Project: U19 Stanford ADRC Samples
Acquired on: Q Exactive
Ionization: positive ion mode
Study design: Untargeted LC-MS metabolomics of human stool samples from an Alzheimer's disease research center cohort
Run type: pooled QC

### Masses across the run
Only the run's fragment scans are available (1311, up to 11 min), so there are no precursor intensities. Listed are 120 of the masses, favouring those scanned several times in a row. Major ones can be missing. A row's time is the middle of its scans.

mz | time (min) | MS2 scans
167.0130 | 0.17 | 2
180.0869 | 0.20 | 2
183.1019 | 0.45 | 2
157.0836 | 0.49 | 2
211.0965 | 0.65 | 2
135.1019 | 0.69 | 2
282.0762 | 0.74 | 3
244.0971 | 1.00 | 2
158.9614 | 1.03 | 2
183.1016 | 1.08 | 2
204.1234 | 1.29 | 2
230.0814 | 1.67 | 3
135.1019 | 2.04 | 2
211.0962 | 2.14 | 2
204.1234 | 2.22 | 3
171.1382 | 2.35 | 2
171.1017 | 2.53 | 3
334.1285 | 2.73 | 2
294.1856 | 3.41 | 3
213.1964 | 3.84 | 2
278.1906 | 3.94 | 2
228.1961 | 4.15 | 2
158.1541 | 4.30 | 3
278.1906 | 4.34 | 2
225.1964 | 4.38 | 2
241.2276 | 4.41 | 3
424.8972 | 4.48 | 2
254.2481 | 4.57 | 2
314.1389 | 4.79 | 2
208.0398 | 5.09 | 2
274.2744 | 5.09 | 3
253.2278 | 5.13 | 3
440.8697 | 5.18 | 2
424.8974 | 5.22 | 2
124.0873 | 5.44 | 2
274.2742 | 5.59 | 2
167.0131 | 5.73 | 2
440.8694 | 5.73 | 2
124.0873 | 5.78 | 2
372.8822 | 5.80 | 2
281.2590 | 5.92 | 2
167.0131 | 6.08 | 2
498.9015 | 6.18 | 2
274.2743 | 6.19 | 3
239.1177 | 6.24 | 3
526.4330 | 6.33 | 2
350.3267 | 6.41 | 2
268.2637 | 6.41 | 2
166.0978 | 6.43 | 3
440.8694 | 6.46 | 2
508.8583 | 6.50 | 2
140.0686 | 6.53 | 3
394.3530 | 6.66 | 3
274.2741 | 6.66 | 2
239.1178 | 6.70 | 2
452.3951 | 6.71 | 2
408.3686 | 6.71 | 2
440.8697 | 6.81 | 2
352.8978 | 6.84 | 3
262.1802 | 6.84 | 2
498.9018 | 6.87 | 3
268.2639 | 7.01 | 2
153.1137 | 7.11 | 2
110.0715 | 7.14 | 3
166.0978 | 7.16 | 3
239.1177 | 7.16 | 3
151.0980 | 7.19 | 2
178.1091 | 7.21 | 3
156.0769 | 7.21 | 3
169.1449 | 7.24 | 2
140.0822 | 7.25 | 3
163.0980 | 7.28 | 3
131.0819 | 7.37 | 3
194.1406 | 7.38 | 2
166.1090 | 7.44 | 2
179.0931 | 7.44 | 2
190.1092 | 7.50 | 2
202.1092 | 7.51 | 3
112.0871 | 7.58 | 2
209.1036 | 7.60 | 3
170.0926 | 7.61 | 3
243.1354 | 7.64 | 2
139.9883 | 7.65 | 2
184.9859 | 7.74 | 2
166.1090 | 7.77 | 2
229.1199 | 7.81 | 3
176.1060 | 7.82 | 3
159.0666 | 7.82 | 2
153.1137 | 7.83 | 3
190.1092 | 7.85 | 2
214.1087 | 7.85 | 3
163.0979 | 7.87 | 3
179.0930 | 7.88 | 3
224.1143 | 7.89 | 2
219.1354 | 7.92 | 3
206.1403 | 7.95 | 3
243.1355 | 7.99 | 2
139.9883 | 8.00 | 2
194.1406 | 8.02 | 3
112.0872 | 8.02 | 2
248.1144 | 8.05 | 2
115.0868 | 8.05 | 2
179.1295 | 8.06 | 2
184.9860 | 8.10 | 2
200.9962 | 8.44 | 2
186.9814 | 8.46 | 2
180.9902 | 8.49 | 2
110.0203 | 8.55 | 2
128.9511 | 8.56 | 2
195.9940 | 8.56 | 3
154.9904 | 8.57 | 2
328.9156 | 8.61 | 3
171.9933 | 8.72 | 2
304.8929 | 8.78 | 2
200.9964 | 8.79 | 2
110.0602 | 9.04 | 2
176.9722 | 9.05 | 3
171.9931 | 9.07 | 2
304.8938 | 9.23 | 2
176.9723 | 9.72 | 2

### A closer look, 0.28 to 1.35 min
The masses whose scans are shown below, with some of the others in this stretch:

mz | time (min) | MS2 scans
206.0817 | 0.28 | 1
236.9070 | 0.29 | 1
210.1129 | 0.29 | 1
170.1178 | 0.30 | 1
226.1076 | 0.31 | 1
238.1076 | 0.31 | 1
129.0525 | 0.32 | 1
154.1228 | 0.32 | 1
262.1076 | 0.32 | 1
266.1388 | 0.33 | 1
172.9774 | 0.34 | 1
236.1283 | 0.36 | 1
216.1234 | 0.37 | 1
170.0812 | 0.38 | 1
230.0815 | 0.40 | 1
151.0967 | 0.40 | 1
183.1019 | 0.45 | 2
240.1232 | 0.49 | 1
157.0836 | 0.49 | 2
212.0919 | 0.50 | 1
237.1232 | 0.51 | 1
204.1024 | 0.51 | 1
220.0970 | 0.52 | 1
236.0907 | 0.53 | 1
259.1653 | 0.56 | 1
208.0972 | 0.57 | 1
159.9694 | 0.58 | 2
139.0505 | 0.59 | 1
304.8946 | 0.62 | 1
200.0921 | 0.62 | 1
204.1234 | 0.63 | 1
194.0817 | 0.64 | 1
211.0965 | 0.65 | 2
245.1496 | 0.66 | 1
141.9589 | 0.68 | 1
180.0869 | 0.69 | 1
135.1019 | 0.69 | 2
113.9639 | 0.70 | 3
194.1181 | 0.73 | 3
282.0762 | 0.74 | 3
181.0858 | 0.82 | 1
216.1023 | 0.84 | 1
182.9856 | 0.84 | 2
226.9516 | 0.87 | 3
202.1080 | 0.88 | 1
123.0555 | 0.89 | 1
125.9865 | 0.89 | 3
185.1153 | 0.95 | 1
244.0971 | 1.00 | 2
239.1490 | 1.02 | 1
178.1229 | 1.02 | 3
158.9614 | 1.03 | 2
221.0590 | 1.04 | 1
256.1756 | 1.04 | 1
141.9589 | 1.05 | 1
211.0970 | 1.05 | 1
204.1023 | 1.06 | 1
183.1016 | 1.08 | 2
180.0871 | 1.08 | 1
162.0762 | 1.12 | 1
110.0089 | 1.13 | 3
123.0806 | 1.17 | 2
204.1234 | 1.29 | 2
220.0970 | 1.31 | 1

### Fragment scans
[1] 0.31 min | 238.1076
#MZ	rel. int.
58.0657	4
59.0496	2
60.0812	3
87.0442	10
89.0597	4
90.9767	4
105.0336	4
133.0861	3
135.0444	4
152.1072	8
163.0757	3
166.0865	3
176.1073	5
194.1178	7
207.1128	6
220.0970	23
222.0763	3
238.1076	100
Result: Composition C12H16NO4+; not identified further.
Peaks: 238.1076 = C12H16NO4+ (precursor) | 222.0763 = C11H12NO4+ (loss of CH4) | 220.0970 = C12H14NO3+ (loss of H2O) | 194.1178 = C11H16NO2+ (loss of CO2) | 176.1073 = C11H14NO+ (loss of CH2O3) | 166.0865 = C9H12NO2+ (loss of C3H4O2) | 163.0757 = C10H11O2+ (loss of C2H5NO2) | 152.1072 = C9H14NO+ (loss of C3H2O3) | 135.0444 = C8H7O2+ | 133.0861 = C6H13O3+ | 105.0336 = C7H5O+ | 89.0597 = C4H9O2+ | 87.0442 = C4H7O2+ | 60.0812 = C3H10N+ | 59.0496 = C3H7O+ | 58.0657 = C3H8N+

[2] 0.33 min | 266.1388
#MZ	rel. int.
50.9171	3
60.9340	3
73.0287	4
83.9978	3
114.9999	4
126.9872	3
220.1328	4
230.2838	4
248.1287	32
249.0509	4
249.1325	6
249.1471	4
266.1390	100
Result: Composition C14H20NO4+; not identified further.
Peaks: 266.1390 = C14H20NO4+ (precursor) | 248.1287 = C14H18NO3+ (loss of H2O) | 220.1328 = C13H18NO2+ (loss of CH2O2) | 73.0287 = C3H5O2+

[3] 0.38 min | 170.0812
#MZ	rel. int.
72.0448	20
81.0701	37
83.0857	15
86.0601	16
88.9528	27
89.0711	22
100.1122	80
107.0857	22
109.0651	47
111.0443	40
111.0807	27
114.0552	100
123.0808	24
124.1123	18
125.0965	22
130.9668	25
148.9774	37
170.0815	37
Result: Composition C8H12NO3+; not identified further.
Peaks: 170.0815 = C8H12NO3+ (precursor) | 114.0552 = C5H8NO2+ (loss of C3H4O) | 111.0807 = C7H11O+ (loss of CHNO2) | 111.0443 = C6H7O2+ (loss of C2H5NO) | 109.0651 = C7H9O+ (loss of CH3NO2) | 86.0601 = C4H8NO+ (loss of C4H4O2) | 83.0857 = C6H11+ (loss of C2HNO3) | 81.0701 = C6H9+ (loss of C2H3NO3) | 72.0448 = C3H6NO+ (loss of C5H6O2)

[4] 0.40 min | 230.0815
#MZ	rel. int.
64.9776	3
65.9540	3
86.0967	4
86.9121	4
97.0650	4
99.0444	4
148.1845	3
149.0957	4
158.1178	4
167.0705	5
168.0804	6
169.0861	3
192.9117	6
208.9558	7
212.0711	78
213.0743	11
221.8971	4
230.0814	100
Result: C13H12NO3+; most likely C13H11NO3 as [M+H]+. No structure assigned.
Peaks: 230.0814 = C13H12NO3+ (precursor) | 212.0711 = C13H10NO2+ (loss of H2O) | 168.0804 = C12H10N+ (loss of CH2O3) | 99.0444 = C5H7O2+

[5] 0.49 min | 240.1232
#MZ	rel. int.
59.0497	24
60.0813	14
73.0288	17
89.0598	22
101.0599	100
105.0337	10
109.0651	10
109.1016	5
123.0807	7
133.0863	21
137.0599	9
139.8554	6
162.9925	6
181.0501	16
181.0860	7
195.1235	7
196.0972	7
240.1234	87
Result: Tentative composition C12H18NO4+.
Peaks: 240.1234 = C12H18NO4+ (precursor) | 196.0972 = C10H14NO3+ (loss of C2H4O) | 181.0860 = C10H13O3+ (loss of C2H5NO) | 181.0501 = C9H9O4+ (loss of C3H9N) | 137.0599 = C8H9O2+ | 133.0863 = C6H13O3+ | 123.0807 = C8H11O+ | 109.1016 = C8H13+ | 109.0651 = C7H9O+ | 105.0337 = C7H5O+ | 101.0599 = C5H9O2+ | 89.0598 = C4H9O2+ | 73.0288 = C3H5O2+ | 60.0813 = C3H10N+ | 59.0497 = C3H7O+

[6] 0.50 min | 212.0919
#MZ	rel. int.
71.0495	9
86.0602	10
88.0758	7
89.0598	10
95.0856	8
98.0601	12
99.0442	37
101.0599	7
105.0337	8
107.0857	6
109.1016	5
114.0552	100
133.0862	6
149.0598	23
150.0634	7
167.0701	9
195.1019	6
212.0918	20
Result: Composition C10H14NO4+; not identified further.
Peaks: 212.0918 = C10H14NO4+ (precursor) | 167.0701 = C9H11O3+ (loss of CH3NO) | 149.0598 = C9H9O2+ (loss of CH5NO2) | 114.0552 = C5H8NO2+ (loss of C5H6O2) | 109.1016 = C8H13+ | 107.0857 = C8H11+ | 105.0337 = C7H5O+ | 101.0599 = C5H9O2+ | 99.0442 = C5H7O2+ | 98.0601 = C5H8NO+ | 95.0856 = C7H11+ | 89.0598 = C4H9O2+ | 88.0758 = C4H10NO+ | 86.0602 = C4H8NO+ | 71.0495 = C4H7O+

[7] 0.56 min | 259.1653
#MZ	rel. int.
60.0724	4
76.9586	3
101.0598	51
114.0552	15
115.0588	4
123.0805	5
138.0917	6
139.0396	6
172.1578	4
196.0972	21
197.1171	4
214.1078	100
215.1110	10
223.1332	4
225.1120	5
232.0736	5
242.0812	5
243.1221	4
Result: Composition C12H23N2O4+; not identified further.
Peaks: 214.1078 = C10H16NO4+ (loss of C2H7N) | 197.1171 = C11H17O3+ (loss of CH6N2O) | 196.0972 = C10H14NO3+ | 139.0396 = C7H7O3+ | 138.0917 = C8H12NO+ | 123.0805 = C8H11O+ | 114.0552 = C5H8NO2+ | 101.0598 = C5H9O2+

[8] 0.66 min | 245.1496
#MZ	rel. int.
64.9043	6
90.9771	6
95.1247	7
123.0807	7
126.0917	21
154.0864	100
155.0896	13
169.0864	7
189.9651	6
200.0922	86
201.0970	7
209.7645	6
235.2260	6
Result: Composition C11H21N2O4+; not identified further.
Peaks: 200.0922 = C9H14NO4+ (loss of C2H7N) | 169.0864 = C9H13O3+ (loss of C2H8N2O) | 154.0864 = C8H12NO2+ (loss of C3H9NO2) | 126.0917 = C7H12NO+ | 123.0807 = C8H11O+

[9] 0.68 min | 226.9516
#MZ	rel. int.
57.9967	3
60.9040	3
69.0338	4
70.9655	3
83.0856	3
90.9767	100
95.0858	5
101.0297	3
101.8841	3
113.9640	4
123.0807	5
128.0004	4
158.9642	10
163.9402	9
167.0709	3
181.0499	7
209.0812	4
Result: Reads as salt cluster ion.

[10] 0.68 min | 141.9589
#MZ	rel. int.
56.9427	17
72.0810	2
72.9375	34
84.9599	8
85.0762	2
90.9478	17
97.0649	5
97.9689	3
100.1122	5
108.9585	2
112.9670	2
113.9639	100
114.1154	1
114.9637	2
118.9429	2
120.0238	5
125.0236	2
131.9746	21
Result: Reads as inorganic or metal-containing ion.

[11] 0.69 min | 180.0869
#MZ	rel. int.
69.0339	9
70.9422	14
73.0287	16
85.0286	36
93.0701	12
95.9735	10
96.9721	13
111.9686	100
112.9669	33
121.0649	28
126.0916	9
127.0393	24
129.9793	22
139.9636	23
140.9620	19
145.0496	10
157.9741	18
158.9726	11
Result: C6H14NO5+; most likely C6H10O5 as [M+NH4]+. No structure assigned. Much of the strong signal is not assigned to this ion.

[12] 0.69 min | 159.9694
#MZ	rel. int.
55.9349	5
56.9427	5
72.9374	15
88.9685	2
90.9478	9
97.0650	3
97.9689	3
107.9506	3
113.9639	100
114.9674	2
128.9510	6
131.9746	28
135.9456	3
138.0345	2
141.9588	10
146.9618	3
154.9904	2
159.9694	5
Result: Reads as inorganic or metal-containing ion.

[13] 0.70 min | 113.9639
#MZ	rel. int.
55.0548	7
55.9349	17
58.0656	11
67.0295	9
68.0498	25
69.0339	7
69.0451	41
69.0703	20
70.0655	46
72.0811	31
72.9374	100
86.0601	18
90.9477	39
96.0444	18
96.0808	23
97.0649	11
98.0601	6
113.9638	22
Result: Likely iron adduct ion: FeC2H4NO+.

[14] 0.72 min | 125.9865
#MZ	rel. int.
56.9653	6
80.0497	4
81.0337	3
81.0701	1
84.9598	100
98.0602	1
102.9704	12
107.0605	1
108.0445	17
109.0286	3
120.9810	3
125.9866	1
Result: Likely calcium adduct ion: CaC3H4NO2+.

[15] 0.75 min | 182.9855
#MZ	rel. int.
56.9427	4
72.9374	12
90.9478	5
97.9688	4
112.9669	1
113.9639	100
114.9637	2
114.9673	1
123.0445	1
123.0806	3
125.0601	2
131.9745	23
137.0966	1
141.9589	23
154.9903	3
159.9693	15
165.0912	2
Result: Reads as inorganic or metal-containing ion.

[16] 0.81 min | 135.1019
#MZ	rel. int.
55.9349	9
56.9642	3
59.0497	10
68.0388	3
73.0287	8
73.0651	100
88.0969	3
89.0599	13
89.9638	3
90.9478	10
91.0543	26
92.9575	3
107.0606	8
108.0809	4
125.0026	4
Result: [M+H]+ of C6H14O3; best candidate, uncertain: 2-(2-Ethoxyethoxy)ethanol, CCOCCOCCO. Class: Organooxygen compounds.
Peaks: 89.0599 = C4H9O2+ (loss of C2H6O) | 73.0651 = C4H9O+ (loss of C2H6O2) | 73.0287 = C3H5O2+ | 59.0497 = C3H7O+ (loss of C3H8O2)
Chance of each structure for C6H14O3 [M+H]+: 2-(2-Ethoxyethoxy)ethanol, CCOCCOCCO: 0.51 | none of these: 0.49

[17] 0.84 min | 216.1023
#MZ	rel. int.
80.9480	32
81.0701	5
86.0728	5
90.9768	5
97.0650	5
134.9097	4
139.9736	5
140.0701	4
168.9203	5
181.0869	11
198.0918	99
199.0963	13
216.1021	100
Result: C13H14NO2+; most likely C13H13NO2 as [M+H]+. No structure assigned.
Peaks: 216.1021 = C13H14NO2+ (precursor) | 198.0918 = C13H12NO+ (loss of H2O) | 97.0650 = C6H9O+ | 81.0701 = C6H9+

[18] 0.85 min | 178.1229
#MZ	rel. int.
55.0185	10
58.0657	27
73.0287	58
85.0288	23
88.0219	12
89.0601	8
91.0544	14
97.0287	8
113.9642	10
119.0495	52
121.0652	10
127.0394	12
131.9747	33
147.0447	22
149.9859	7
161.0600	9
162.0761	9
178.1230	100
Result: Tentative composition C11H16NO+.

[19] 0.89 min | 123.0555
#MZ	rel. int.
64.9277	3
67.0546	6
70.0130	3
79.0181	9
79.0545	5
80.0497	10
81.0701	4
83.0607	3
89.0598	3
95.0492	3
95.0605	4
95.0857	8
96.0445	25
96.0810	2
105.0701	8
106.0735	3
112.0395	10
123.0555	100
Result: Tentatively Nicotinamide, NC(=O)c1cccnc1 or a related isomer (C6H6N2O, [M+H]+).
Peaks: 123.0555 = C6H7N2O+ (precursor) | 96.0445 = C5H6NO+ (loss of HCN) | 95.0605 = C5H7N2+ (loss of CO) | 80.0497 = C5H6N+ (loss of HNCO) | 79.0181 = C5H3O+ (loss of CH4N2) | 67.0546 = C5H7+ (loss of CN2O)
Chance of each structure for C6H6N2O [M+H]+: Nicotinamide, NC(=O)c1cccnc1: 0.28 | none of these: 0.72

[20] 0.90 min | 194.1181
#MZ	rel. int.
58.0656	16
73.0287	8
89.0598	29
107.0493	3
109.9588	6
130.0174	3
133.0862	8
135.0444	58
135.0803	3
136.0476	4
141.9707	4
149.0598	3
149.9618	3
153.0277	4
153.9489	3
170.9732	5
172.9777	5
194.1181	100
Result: Tentative composition C11H16NO2+.
Peaks: 194.1181 = C11H16NO2+ (precursor) | 149.0598 = C9H9O2+ (loss of C2H7N) | 135.0803 = C9H11O+ (loss of C2H5NO) | 135.0444 = C8H7O2+ (loss of C3H9N) | 107.0493 = C7H7O+ (loss of C4H9NO) | 73.0287 = C3H5O2+ | 58.0656 = C3H8N+
Chance of each structure for C11H16NO2 [M]+: (3-carboxyphenyl)methyl-trimethylazanium, C[N+](C)(C)Cc1cccc(C(=O)O)c1: 0.30 | (4-carboxyphenyl)methyl-trimethylazanium, C[N+](C)(C)Cc1ccc(C(=O)O)cc1: 0.05 | none of these: 0.65

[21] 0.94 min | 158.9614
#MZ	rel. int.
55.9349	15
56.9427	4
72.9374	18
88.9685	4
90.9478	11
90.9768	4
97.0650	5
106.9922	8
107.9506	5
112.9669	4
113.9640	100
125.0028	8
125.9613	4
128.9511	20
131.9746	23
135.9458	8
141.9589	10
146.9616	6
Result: Reads as salt cluster ion.

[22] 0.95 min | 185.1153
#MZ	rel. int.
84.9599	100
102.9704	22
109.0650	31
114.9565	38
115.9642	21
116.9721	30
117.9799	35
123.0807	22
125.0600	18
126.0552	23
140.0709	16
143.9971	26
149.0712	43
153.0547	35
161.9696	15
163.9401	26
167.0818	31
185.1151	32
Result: Tentative composition C8H18NaO3+. This ion alone may not settle the call. Much of the strong signal is not assigned to this ion.

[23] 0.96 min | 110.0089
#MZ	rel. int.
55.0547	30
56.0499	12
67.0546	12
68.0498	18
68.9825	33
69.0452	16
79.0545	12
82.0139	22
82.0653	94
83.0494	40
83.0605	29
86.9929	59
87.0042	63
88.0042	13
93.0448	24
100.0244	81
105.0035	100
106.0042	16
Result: Likely magnesium adduct ion: MgC3H4NO2+.

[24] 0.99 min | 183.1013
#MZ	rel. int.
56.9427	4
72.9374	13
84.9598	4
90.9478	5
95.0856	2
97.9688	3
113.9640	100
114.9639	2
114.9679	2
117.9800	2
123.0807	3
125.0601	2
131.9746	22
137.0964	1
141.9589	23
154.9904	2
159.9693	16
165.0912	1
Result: Reads as inorganic or metal-containing ion.

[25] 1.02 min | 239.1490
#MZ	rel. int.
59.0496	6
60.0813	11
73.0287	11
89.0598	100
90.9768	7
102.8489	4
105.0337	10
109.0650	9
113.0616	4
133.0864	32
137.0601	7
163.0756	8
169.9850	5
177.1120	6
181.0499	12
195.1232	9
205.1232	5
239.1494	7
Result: [M+H]+ of C10H22O6; best candidate, uncertain: pentaethylene glycol, OCCOCCOCCOCCOCCO.
Peaks: 239.1494 = C10H23O6+ (precursor) | 195.1232 = C8H19O5+ (loss of C2H4O) | 177.1120 = C8H17O4+ (loss of C2H6O2) | 137.0601 = C8H9O2+ | 133.0864 = C6H13O3+ | 109.0650 = C7H9O+ | 105.0337 = C7H5O+ | 89.0598 = C4H9O2+ | 73.0287 = C3H5O2+ | 59.0496 = C3H7O+
Chance of each structure for C10H22O6 [M+H]+: pentaethylene glycol, OCCOCCOCCOCCOCCO: 0.70 | none of these: 0.30

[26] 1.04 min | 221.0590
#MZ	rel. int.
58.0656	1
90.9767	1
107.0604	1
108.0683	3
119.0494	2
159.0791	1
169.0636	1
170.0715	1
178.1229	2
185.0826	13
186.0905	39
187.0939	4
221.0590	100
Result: C10H10ClN4+; most likely C10H9ClN4 as [M+H]+. No structure assigned.
Peaks: 221.0590 = C10H10ClN4+ (precursor) | 186.0905 = C10H10N4+• | 185.0826 = C10H9N4+ (loss of HCl)
Chance of each structure for C10H9ClN4 [M+H]+: 4-N-(5-chloropyrimidin-2-yl)benzene-1,4-diamine, Nc1ccc(Nc2ncc(Cl)cn2)cc1: 0.27 | Nc1ccc(Nc2nccc(Cl)n2)cc1 (in silico): 0.12 | 4-N-(6-chloropyridazin-3-yl)benzene-1,4-diamine, Nc1ccc(Nc2ccc(Cl)nn2)cc1: 0.03 | none of these: 0.58

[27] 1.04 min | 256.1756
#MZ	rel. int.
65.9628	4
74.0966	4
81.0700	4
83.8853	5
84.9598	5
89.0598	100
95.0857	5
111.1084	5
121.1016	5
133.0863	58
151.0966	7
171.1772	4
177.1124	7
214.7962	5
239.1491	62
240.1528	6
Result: Comes out with scan 25, and the two masses fit one molecule, C10H22O6, as [M+H]+ there and [M+NH4]+ here. Likely pentaethylene glycol, OCCOCCOCCOCCOCCO (C10H22O6, [M+NH4]+). Class: Organooxygen compounds.
Peaks: 239.1491 = C10H23O6+ (loss of NH3) | 177.1124 = C8H17O4+ (piece *CCOCCOCCOCCO) | 151.0966 = C6H15O4+ (piece *OCCOCCOCCO) | 133.0863 = C6H13O3+ (piece *CCOCCOCCO) | 121.1016 = C9H13+ | 95.0857 = C7H11+ | 89.0598 = C4H9O2+ (piece *CCOCCO)
Chance of each structure for C10H22O6 [M+NH4]+: pentaethylene glycol, OCCOCCOCCOCCOCCO: 0.89 | none of these: 0.11

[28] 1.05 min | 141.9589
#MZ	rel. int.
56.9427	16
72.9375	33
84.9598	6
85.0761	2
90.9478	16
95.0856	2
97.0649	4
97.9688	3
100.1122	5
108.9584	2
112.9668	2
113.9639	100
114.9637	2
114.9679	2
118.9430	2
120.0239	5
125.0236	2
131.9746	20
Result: Reads as inorganic or metal-containing ion.

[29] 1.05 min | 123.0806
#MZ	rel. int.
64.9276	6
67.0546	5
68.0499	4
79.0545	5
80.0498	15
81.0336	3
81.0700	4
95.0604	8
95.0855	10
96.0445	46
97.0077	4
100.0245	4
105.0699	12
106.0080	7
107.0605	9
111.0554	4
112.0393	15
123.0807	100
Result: Composition C8H11O+; not identified further.

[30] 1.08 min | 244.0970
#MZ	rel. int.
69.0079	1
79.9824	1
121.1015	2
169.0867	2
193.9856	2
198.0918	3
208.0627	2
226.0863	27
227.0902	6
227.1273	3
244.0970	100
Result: C14H14NO3+; most likely C14H13NO3 as [M+H]+. No structure assigned.
Peaks: 244.0970 = C14H14NO3+ (precursor) | 226.0863 = C14H12NO2+ (loss of H2O) | 198.0918 = C13H12NO+ (loss of CH2O2)
Chance of each structure for C14H13NO3 [M+H]+: Pyrenoline B, Cc1cc2cc3c(c(O)c2cn1)C(=O)CCC3O: 0.10 | O=C1C=C2C=CC(O)CC23c2ccoc2CCN13: 0.05 | none of these: 0.85

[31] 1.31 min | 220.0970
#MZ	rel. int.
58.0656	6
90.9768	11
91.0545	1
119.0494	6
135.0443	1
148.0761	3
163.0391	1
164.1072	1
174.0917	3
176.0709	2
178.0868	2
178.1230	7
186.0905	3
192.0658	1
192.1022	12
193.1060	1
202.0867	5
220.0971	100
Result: Composition C12H14NO3+; not identified further.
Peaks: 220.0971 = C12H14NO3+ (precursor) | 202.0867 = C12H12NO2+ (loss of H2O) | 192.1022 = C11H14NO2+ (loss of CO) | 192.0658 = C10H10NO3+ (loss of C2H4) | 178.0868 = C10H12NO2+ (loss of C2H2O) | 176.0709 = C10H10NO2+ (loss of C2H4O) | 174.0917 = C11H12NO+ (loss of CH2O2) | 164.1072 = C10H14NO+ (loss of C2O2) | 163.0391 = C9H7O3+ (loss of C3H7N) | 148.0761 = C9H10NO+ (loss of C3H4O2) | 135.0443 = C8H7O2+ (loss of C4H7NO) | 119.0494 = C8H7O+ | 91.0545 = C7H7+ | 58.0656 = C3H8N+

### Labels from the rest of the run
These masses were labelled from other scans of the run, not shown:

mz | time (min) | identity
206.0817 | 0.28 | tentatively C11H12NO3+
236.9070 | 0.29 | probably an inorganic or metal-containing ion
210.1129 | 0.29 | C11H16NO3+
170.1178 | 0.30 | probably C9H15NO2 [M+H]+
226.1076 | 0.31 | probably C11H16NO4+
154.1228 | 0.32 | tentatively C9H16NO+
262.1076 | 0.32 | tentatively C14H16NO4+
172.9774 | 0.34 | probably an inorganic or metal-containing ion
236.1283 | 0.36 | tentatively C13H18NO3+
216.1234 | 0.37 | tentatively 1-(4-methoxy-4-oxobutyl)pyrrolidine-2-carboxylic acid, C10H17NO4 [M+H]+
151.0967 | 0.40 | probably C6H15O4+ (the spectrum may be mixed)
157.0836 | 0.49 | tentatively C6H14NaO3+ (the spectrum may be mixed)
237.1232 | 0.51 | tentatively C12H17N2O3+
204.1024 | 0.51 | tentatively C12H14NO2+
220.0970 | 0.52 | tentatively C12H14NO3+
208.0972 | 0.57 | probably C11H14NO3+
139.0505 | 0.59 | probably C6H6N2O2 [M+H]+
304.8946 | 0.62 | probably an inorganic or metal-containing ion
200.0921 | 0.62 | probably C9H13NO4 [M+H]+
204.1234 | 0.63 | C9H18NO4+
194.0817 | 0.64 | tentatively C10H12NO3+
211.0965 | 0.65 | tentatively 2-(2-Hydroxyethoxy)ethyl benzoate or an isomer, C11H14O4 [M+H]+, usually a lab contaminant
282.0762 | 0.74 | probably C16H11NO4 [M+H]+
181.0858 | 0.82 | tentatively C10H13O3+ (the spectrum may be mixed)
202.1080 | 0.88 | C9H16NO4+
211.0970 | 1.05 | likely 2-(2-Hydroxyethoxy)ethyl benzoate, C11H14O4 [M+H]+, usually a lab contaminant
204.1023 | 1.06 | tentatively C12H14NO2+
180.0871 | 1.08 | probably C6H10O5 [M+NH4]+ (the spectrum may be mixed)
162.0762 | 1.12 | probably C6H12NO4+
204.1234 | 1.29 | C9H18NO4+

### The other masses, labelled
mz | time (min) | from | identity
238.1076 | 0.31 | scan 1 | C12H16NO4+
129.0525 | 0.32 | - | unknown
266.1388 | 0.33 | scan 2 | C14H20NO4+
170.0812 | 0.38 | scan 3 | C8H12NO3+
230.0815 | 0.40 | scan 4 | probably C13H11NO3 [M+H]+
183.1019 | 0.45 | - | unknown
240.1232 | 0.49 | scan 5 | tentatively C12H18NO4+
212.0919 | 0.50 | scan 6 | C10H14NO4+
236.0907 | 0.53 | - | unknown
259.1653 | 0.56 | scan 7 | C12H23N2O4+
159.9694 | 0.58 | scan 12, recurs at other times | probably an inorganic or metal-containing ion (perhaps background, or a peak's tail)
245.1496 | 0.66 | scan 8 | C11H21N2O4+
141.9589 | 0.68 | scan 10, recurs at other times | probably an inorganic or metal-containing ion (perhaps background, or a peak's tail)
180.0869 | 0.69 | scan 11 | probably C6H10O5 [M+NH4]+ (the spectrum may be mixed)
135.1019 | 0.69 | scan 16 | tentatively 2-(2-Ethoxyethoxy)ethanol, C6H14O3 [M+H]+, usually a lab contaminant
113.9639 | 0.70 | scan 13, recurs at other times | probably an iron adduct ion (perhaps background, or a peak's tail)
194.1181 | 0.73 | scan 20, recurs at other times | tentatively C11H16NO2+ (perhaps background, or a peak's tail)
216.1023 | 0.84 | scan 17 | probably C13H13NO2 [M+H]+
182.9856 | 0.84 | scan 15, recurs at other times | probably an inorganic or metal-containing ion (perhaps background, or a peak's tail)
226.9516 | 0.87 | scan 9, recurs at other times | probably a salt cluster ion (perhaps background, or a peak's tail)
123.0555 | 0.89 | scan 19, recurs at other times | tentatively Nicotinamide or an isomer, C6H6N2O [M+H]+ (perhaps background, or a peak's tail)
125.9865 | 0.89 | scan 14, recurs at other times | probably a calcium adduct ion (perhaps background, or a peak's tail)
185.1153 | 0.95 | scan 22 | tentatively C8H18NaO3+ (the spectrum may be mixed)
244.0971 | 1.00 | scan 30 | probably C14H13NO3 [M+H]+
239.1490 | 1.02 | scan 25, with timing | probably [M+H]+ of the molecule that gives 256.1756 (likely pentaethylene glycol), usually a lab contaminant
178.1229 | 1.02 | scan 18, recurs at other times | tentatively C11H16NO+ (perhaps background, or a peak's tail)
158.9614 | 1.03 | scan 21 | probably a salt cluster ion
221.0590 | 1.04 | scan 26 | probably C10H9ClN4 [M+H]+
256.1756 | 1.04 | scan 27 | likely pentaethylene glycol, C10H22O6 [M+NH4]+, usually a lab contaminant
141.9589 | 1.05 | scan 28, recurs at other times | probably an inorganic or metal-containing ion (perhaps background, or a peak's tail)
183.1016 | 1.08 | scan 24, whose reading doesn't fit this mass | unknown
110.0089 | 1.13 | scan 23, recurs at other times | probably a magnesium adduct ion (perhaps background, or a peak's tail)
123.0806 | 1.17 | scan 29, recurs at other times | probably C8H11O+ (perhaps background, or a peak's tail)
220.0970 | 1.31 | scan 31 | C12H14NO3+

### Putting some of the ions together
- At 1.04 min, 2 masses probably come from one molecule, likely pentaethylene glycol (C10H22O6), usually a lab contaminant: 256.1756 [M+NH4]+ and 239.1490 [M+H]+.